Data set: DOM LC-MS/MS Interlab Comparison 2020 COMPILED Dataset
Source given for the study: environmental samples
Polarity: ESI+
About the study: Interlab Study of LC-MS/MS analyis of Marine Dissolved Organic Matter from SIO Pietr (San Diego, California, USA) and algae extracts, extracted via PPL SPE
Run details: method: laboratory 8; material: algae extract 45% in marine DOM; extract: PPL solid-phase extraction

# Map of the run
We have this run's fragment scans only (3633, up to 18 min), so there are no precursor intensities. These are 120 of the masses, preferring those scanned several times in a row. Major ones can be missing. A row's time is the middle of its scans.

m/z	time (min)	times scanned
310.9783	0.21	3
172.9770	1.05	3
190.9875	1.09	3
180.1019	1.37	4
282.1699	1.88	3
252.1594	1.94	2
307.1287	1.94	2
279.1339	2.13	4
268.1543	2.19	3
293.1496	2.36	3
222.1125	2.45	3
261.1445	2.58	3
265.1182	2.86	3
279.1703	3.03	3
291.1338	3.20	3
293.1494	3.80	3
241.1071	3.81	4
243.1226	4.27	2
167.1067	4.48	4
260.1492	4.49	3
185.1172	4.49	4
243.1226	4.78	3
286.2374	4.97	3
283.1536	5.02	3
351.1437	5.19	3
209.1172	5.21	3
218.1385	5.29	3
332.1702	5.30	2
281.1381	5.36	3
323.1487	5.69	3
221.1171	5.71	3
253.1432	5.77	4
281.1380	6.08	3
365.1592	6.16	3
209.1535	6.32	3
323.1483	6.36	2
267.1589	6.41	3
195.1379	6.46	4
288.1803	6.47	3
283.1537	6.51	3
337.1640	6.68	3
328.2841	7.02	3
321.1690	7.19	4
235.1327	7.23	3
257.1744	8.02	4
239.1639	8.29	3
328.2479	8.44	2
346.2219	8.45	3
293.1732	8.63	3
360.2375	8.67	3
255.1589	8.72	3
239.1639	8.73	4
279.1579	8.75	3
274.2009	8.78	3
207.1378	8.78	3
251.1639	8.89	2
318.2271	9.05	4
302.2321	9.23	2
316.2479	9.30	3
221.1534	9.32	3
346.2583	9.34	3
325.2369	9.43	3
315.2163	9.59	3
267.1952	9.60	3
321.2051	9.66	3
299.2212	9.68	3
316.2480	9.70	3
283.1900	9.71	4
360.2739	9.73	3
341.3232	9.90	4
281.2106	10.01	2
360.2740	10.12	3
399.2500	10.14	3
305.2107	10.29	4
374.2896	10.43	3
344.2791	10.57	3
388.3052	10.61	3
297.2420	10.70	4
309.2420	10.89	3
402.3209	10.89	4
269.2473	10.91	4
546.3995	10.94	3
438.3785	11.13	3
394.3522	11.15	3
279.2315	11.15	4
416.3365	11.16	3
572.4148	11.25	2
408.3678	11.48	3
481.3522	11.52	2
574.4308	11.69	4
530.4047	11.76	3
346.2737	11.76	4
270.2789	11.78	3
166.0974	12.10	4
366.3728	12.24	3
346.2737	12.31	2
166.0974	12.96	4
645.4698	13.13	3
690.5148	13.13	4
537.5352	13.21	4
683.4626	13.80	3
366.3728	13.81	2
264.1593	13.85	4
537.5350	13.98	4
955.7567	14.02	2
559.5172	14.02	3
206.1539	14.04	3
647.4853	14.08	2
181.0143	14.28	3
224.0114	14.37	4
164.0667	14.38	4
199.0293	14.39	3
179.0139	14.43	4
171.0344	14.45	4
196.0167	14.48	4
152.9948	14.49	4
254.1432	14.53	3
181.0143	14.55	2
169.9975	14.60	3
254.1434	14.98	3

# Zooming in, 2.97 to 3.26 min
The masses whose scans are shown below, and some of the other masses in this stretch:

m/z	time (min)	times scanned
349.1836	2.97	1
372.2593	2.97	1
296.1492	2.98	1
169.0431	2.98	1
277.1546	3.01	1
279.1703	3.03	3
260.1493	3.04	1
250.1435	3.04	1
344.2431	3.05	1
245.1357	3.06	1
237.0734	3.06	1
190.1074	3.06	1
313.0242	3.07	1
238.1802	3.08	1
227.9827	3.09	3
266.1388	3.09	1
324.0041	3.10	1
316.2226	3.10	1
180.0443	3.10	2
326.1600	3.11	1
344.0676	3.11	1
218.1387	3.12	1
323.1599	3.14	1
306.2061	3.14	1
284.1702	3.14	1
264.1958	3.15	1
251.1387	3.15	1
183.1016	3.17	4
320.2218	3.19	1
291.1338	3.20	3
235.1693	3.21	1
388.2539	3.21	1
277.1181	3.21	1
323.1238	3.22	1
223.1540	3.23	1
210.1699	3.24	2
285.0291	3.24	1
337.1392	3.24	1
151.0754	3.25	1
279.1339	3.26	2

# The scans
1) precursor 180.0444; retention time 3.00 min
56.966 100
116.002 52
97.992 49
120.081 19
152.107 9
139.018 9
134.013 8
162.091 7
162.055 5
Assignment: Reads as calcium adduct ion (CaC6H10N3O+).

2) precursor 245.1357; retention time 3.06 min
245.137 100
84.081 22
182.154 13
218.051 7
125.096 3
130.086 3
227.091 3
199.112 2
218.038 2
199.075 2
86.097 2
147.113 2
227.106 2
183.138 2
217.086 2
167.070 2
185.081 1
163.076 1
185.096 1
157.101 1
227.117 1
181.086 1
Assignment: Fragments with one fitting formula: 157.101 C12H13+, 86.097 C5H12N+. No formula scored well. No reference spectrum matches.

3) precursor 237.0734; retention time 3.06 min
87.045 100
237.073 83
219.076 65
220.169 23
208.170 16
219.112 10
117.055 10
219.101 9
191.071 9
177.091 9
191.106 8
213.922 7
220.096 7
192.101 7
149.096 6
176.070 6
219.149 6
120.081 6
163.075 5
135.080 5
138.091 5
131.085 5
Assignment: Ion formula probably C10H14NaO5+. This ion alone may not settle the call.

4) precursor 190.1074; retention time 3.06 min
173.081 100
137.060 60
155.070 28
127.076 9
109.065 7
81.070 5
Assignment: Composition C8H16NO4+; not identified further.
Fragment ions:
173.081 C8H13O4+ loss of NH3
155.070 C8H11O3+ loss of H2O + NH3
137.060 C8H9O2+ loss of 2 H2O + NH3
127.076 C7H11O2+ loss of CH5NO2
109.065 C7H9O+
81.070 C6H9+

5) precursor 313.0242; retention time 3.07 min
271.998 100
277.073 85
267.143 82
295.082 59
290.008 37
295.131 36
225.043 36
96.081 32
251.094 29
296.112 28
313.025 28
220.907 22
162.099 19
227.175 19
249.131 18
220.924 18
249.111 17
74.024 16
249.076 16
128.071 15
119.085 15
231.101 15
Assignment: Fragments with one fitting formula: 96.081 C6H10N+, 74.024 C2H4NO2+. No formula scored well. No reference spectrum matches.

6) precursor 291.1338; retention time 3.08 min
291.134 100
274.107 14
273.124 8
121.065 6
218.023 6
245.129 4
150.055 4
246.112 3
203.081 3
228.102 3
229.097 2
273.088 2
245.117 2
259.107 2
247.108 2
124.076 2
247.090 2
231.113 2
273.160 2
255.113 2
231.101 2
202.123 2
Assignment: Composition C15H19N2O4+; not identified further. Possibly formed in the source.
Fragment ions:
291.134 C15H19N2O4+ (precursor)
274.107 C15H16NO4+ loss of NH3
273.124 C15H17N2O3+ loss of H2O
259.107 C14H15N2O3+ loss of CH4O
255.113 C15H15N2O2+ loss of 2 H2O
247.108 C13H15N2O3+ loss of C2H4O
246.112 C14H16NO3+ loss of CH3NO
245.129 C14H17N2O2+ loss of CH2O2
231.113 C13H15N2O2+ loss of C2H4O2
231.101 C14H15O3+ loss of CH4N2O
229.097 C13H13N2O2+ loss of C2H6O2
228.102 C14H14NO2+ loss of CH5NO2
203.081 C11H11N2O2+ loss of C4H8O2
202.123 C13H16NO+ loss of C2H3NO3
150.055 C8H8NO2+
124.076 C7H10NO+
121.065 C8H9O+

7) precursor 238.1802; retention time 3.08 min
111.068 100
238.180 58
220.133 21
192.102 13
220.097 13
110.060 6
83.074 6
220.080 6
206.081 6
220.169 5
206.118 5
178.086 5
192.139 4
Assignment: Tentatively Piroctone, Cc1cc(CC(C)CC(C)(C)C)n(O)c(=O)c1 (C14H23NO2, [M+H]+).
Possible structures for C14H23NO2 [M+H]+ (probability):
Piroctone, Cc1cc(CC(C)CC(C)(C)C)n(O)c(=O)c1 0.61
not listed 0.39
Fragment ions:
238.180 C14H24NO2+ (precursor)
220.169 C14H22NO+ loss of H2O
192.139 C12H18NO+ loss of C2H6O
110.060 C6H8NO+

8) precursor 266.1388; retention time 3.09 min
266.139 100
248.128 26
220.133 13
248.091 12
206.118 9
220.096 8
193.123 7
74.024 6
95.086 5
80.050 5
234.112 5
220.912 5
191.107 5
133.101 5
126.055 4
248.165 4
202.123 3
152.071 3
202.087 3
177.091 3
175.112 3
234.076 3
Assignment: Composition C14H20NO4+; not identified further.
Fragment ions:
266.139 C14H20NO4+ (precursor)
248.128 C14H18NO3+ loss of H2O
220.133 C13H18NO2+ loss of CH2O2
220.096 C12H14NO3+ loss of C2H6O
206.118 C12H16NO2+ loss of C2H4O2
202.123 C13H16NO+ loss of CH2O2 + H2O
202.087 C12H12NO2+
193.123 C12H17O2+ loss of C2H3NO2
191.107 C12H15O2+ loss of C2H5NO2
177.091 C11H13O2+ loss of C3H7NO2
175.112 C12H15O+ loss of C2H5NO3
152.071 C8H10NO2+
133.101 C10H13+
126.055 C6H8NO2+
95.086 C7H11+
80.050 C5H6N+
74.024 C2H4NO2+

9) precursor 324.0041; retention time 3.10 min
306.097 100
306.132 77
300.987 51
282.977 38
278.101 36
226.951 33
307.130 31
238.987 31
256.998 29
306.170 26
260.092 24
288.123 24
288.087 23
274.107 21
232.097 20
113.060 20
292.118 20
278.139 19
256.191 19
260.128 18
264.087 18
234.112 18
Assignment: Reads as inorganic or metal-containing ion. This scan alone may not settle the call.

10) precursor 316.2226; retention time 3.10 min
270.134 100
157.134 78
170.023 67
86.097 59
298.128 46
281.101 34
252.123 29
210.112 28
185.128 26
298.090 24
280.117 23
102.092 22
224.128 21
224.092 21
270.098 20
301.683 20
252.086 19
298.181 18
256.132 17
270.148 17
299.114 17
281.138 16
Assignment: Ion formula probably C15H30N3O4+. This scan alone may not settle the call.

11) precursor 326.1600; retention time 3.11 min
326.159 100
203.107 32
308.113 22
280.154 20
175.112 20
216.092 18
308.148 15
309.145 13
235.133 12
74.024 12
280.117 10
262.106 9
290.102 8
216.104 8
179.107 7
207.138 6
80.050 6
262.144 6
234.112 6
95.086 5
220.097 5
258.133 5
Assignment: C16H24NO6+; most likely C16H23NO6 as [M+H]+. No structure assigned. Likely class: Carboxylic acids and derivatives.
Fragment ions:
326.159 C16H24NO6+ (precursor)
280.154 C15H22NO4+ loss of CH2O2
262.144 C15H20NO3+ loss of CH2O2 + H2O
235.133 C14H19O3+ loss of C2H5NO3
220.097 C12H14NO3+
207.138 C13H19O2+
203.107 C13H15O2+
179.107 C11H15O2+
175.112 C12H15O+
95.086 C7H11+
80.050 C5H6N+
74.024 C2H4NO2+

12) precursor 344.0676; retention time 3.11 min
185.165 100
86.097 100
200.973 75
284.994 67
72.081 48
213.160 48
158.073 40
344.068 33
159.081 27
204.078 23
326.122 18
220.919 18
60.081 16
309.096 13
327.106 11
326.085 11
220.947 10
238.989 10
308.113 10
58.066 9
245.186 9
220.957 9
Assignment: Reads as metal adduct ion.

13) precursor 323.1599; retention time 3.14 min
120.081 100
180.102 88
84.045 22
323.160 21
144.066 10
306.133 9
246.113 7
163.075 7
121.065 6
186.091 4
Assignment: Composition C16H23N2O5+; not identified further. Likely class: Carboxylic acids and derivatives.
Fragment ions:
323.160 C16H23N2O5+ (precursor)
306.133 C16H20NO5+ loss of NH3
246.113 C14H16NO3+ loss of C2H7NO2
186.091 C12H12NO+
180.102 C10H14NO2+
163.075 C10H11O2+
144.066 C6H10NO3+
121.065 C8H9O+
120.081 C8H10N+
84.045 C4H6NO+

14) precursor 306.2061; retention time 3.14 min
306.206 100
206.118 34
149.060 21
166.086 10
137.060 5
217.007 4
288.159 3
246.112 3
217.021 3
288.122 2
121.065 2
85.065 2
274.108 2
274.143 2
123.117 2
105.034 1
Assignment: C18H28NO3+; most likely C18H27NO3 as [M+H]+. No structure assigned.
Possible structures for C18H27NO3 [M+H]+ (probability):
CC1(C)CC(O)CC(C)(C)N1CCOC(=O)c1ccccc1 (in silico) 0.20
not listed 0.80
Fragment ions:
306.206 C18H28NO3+ (precursor)
206.118 C12H16NO2+
166.086 C9H12NO2+
149.060 C9H9O2+
137.060 C8H9O2+
123.117 C9H15+
121.065 C8H9O+
105.034 C7H5O+
85.065 C5H9O+

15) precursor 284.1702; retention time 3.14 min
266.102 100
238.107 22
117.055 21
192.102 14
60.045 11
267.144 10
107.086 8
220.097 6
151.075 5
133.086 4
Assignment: C11H26NO7+; most likely C11H22O7 as [M+NH4]+. No structure assigned. Some main peaks are unassigned, so the spectrum may be mixed.

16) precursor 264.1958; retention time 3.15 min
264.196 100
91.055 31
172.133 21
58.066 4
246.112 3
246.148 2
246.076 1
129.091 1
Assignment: C16H26NO2+; most likely C16H26NO2 as [M]+. No structure assigned.
Possible structures (probability):
COC(=O)CCCCC[N+](C)(C)Cc1ccccc1 as [M]+ (in silico) 0.21
methyl 6-[benzyl(ethyl)amino]hexanoate, CCN(CCCCCC(=O)OC)Cc1ccccc1 as [M+H]+ 0.09
not listed 0.70
Fragment ions:
264.196 C16H26NO2+ (precursor)
172.133 C9H18NO2+ loss of C7H8
129.091 C7H13O2+
91.055 C7H7+
58.066 C3H8N+

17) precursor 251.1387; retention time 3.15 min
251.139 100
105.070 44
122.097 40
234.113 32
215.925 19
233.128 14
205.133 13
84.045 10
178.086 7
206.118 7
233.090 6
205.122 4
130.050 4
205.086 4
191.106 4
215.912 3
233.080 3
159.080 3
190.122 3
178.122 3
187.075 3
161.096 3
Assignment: Composition C13H19N2O3+; not identified further.
Fragment ions:
251.139 C13H19N2O3+ (precursor)
234.113 C13H16NO3+ loss of NH3
233.128 C13H17N2O2+ loss of H2O
206.118 C12H16NO2+ loss of CH3NO
205.133 C12H17N2O+ loss of CH2O2
205.086 C12H13O3+ loss of CH6N2
191.106 C12H15O2+ loss of CH4N2O
190.122 C12H16NO+ loss of CH3NO2
187.075 C12H11O2+
178.122 C11H16NO+ loss of C2H3NO2
178.086 C10H12NO2+ loss of C3H7NO
161.096 C11H13O+ loss of C2H6N2O2
159.080 C11H11O+ loss of C2H8N2O2
130.050 C5H8NO3+
122.097 C8H12N+
105.070 C8H9+
84.045 C4H6NO+

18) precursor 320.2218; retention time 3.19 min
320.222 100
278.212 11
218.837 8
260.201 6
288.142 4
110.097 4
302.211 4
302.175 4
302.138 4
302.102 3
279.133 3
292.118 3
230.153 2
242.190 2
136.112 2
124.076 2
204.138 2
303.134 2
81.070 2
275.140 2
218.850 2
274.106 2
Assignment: Composition C19H30NO3+; not identified further.

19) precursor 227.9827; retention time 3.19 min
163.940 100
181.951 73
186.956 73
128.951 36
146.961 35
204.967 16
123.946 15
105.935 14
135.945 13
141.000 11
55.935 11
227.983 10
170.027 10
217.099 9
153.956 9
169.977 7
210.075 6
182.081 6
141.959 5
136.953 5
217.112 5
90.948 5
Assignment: Reads as inorganic or metal-containing ion.

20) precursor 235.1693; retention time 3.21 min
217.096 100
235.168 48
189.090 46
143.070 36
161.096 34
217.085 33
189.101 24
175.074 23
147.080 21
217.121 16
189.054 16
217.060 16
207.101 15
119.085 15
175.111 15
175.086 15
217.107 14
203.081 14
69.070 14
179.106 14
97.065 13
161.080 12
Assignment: Ion formula probably C15H23O2+.

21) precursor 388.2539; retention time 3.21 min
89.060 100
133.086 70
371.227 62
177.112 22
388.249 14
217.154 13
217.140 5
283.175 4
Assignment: Best structure, with high confidence: Octaethylene glycol, OCCOCCOCCOCCOCCOCCOCCOCCO (C16H34O9, [M+NH4]+). Likely class: Organooxygen compounds.
Possible structures for C16H34O9 [M+NH4]+ (probability):
Octaethylene glycol, OCCOCCOCCOCCOCCOCCOCCOCCO 0.91
not listed 0.09
Fragment ions:
371.227 C16H35O9+ loss of NH3
283.175 C12H27O7+ from *OCCOCCOCCOCCOCCOCCO
177.112 C8H17O4+ from *CCOCCOCCOCCO
133.086 C6H13O3+ from *CCOCCOCCO
89.060 C4H9O2+ from *CCOCCO

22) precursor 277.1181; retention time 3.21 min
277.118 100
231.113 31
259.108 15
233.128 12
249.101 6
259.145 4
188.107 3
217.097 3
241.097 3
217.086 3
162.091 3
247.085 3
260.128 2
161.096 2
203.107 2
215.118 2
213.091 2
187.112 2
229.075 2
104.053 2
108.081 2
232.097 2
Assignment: Composition C14H17N2O4+; not identified further.
Fragment ions:
277.118 C14H17N2O4+ (precursor)
259.108 C14H15N2O3+ loss of H2O
249.101 C13H15NO4+•
241.097 C14H13N2O2+ loss of 2 H2O
233.128 C13H17N2O2+ loss of CO2
232.097 C13H14NO3+ loss of CH3NO
231.113 C13H15N2O2+ loss of CH2O2
217.097 C12H13N2O2+ loss of C2H4O2
217.086 C13H13O3+ loss of CH4N2O
215.118 C13H15N2O+ loss of CH2O3
203.107 C13H15O2+ loss of CH2N2O2
188.107 C12H14NO+ loss of C2H3NO3
187.112 C13H15O+ loss of CH2N2O3
162.091 C10H12NO+
161.096 C11H13O+
108.081 C7H10N+

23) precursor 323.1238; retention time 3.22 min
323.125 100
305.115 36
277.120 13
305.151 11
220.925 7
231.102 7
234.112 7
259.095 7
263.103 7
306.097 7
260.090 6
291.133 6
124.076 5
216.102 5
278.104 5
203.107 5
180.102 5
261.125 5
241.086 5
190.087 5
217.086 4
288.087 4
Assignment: Ion formula probably C15H19N2O6+.
Fragment ions:
323.125 C15H19N2O6+ (precursor)
306.097 C15H16NO6+ loss of NH3
305.115 C15H17N2O5+ loss of H2O
288.087 C15H14NO5+ loss of H2O + NH3
278.104 C14H16NO5+ loss of CH3NO
263.103 C13H15N2O4+ loss of C2H4O2
261.125 C14H17N2O3+ loss of CH2O3
234.112 C13H16NO3+ loss of C2H3NO3
231.102 C14H15O3+ loss of CH4N2O3
217.086 C13H13O3+
216.102 C13H14NO2+
203.107 C13H15O2+
190.087 C11H12NO2+
180.102 C10H14NO2+
124.076 C7H10NO+

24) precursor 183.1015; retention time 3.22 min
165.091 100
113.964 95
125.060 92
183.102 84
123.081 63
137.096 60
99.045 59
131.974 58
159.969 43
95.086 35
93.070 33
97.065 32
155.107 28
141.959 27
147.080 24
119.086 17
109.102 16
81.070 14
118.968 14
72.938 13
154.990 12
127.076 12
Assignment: C10H15O3+; most likely C10H14O3 as [M+H]+. No structure assigned.
Fragment ions:
183.102 C10H15O3+ (precursor)
165.091 C10H13O2+ loss of H2O
155.107 C9H15O2+ loss of CO
147.080 C10H11O+ loss of 2 H2O
137.096 C9H13O+ loss of CH2O2
127.076 C7H11O2+ loss of C3H4O
125.060 C7H9O2+ loss of C3H6O
123.081 C8H11O+ loss of C2H4O2
119.086 C9H11+ loss of CH2O2 + H2O
109.102 C8H13+ loss of C2H2O3
99.045 C5H7O2+ loss of C5H8O
97.065 C6H9O+ loss of C4H6O2
95.086 C7H11+ loss of C3H4O3
93.070 C7H9+ loss of C3H6O3
81.070 C6H9+

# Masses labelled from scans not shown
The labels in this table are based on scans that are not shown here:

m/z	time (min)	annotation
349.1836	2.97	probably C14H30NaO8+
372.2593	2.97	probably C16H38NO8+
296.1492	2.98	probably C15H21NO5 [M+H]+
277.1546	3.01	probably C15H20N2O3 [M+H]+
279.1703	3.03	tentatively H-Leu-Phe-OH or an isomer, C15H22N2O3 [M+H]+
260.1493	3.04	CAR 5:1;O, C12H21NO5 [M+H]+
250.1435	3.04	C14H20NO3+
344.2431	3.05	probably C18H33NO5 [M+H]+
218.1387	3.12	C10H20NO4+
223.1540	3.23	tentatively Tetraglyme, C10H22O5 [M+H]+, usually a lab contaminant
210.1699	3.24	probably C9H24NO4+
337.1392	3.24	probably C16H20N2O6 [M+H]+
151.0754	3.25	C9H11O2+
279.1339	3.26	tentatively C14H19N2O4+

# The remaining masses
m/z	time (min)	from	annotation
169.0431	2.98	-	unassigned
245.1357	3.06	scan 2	unassigned
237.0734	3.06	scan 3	tentatively C10H14NaO5+
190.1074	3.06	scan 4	C8H16NO4+
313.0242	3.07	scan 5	unassigned
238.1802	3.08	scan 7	tentatively Piroctone, C14H23NO2 [M+H]+
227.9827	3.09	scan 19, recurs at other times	probably an inorganic or metal-containing ion (perhaps background, or a peak's tail)
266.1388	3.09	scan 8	C14H20NO4+
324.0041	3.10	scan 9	probably an inorganic or metal-containing ion
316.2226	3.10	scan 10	tentatively C15H30N3O4+
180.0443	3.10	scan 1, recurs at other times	probably a calcium adduct ion (perhaps background, or a peak's tail)
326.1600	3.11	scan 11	probably C16H23NO6 [M+H]+
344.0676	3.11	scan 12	probably a metal adduct ion
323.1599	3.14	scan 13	C16H23N2O5+
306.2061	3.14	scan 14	probably C18H27NO3 [M+H]+
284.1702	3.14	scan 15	probably C11H22O7 [M+NH4]+ (the spectrum may be mixed)
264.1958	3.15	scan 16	probably C16H26NO2 [M]+
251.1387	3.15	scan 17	C13H19N2O3+
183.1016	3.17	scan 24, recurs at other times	probably C10H14O3 [M+H]+ (perhaps background, or a peak's tail)
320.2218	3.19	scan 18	probably C19H30NO3+
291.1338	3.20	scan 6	C15H19N2O4+
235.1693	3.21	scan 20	tentatively C15H23O2+
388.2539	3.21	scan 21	Octaethylene glycol, C16H34O9 [M+NH4]+, usually a lab contaminant
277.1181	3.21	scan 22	C14H17N2O4+
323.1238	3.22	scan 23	tentatively C15H19N2O6+
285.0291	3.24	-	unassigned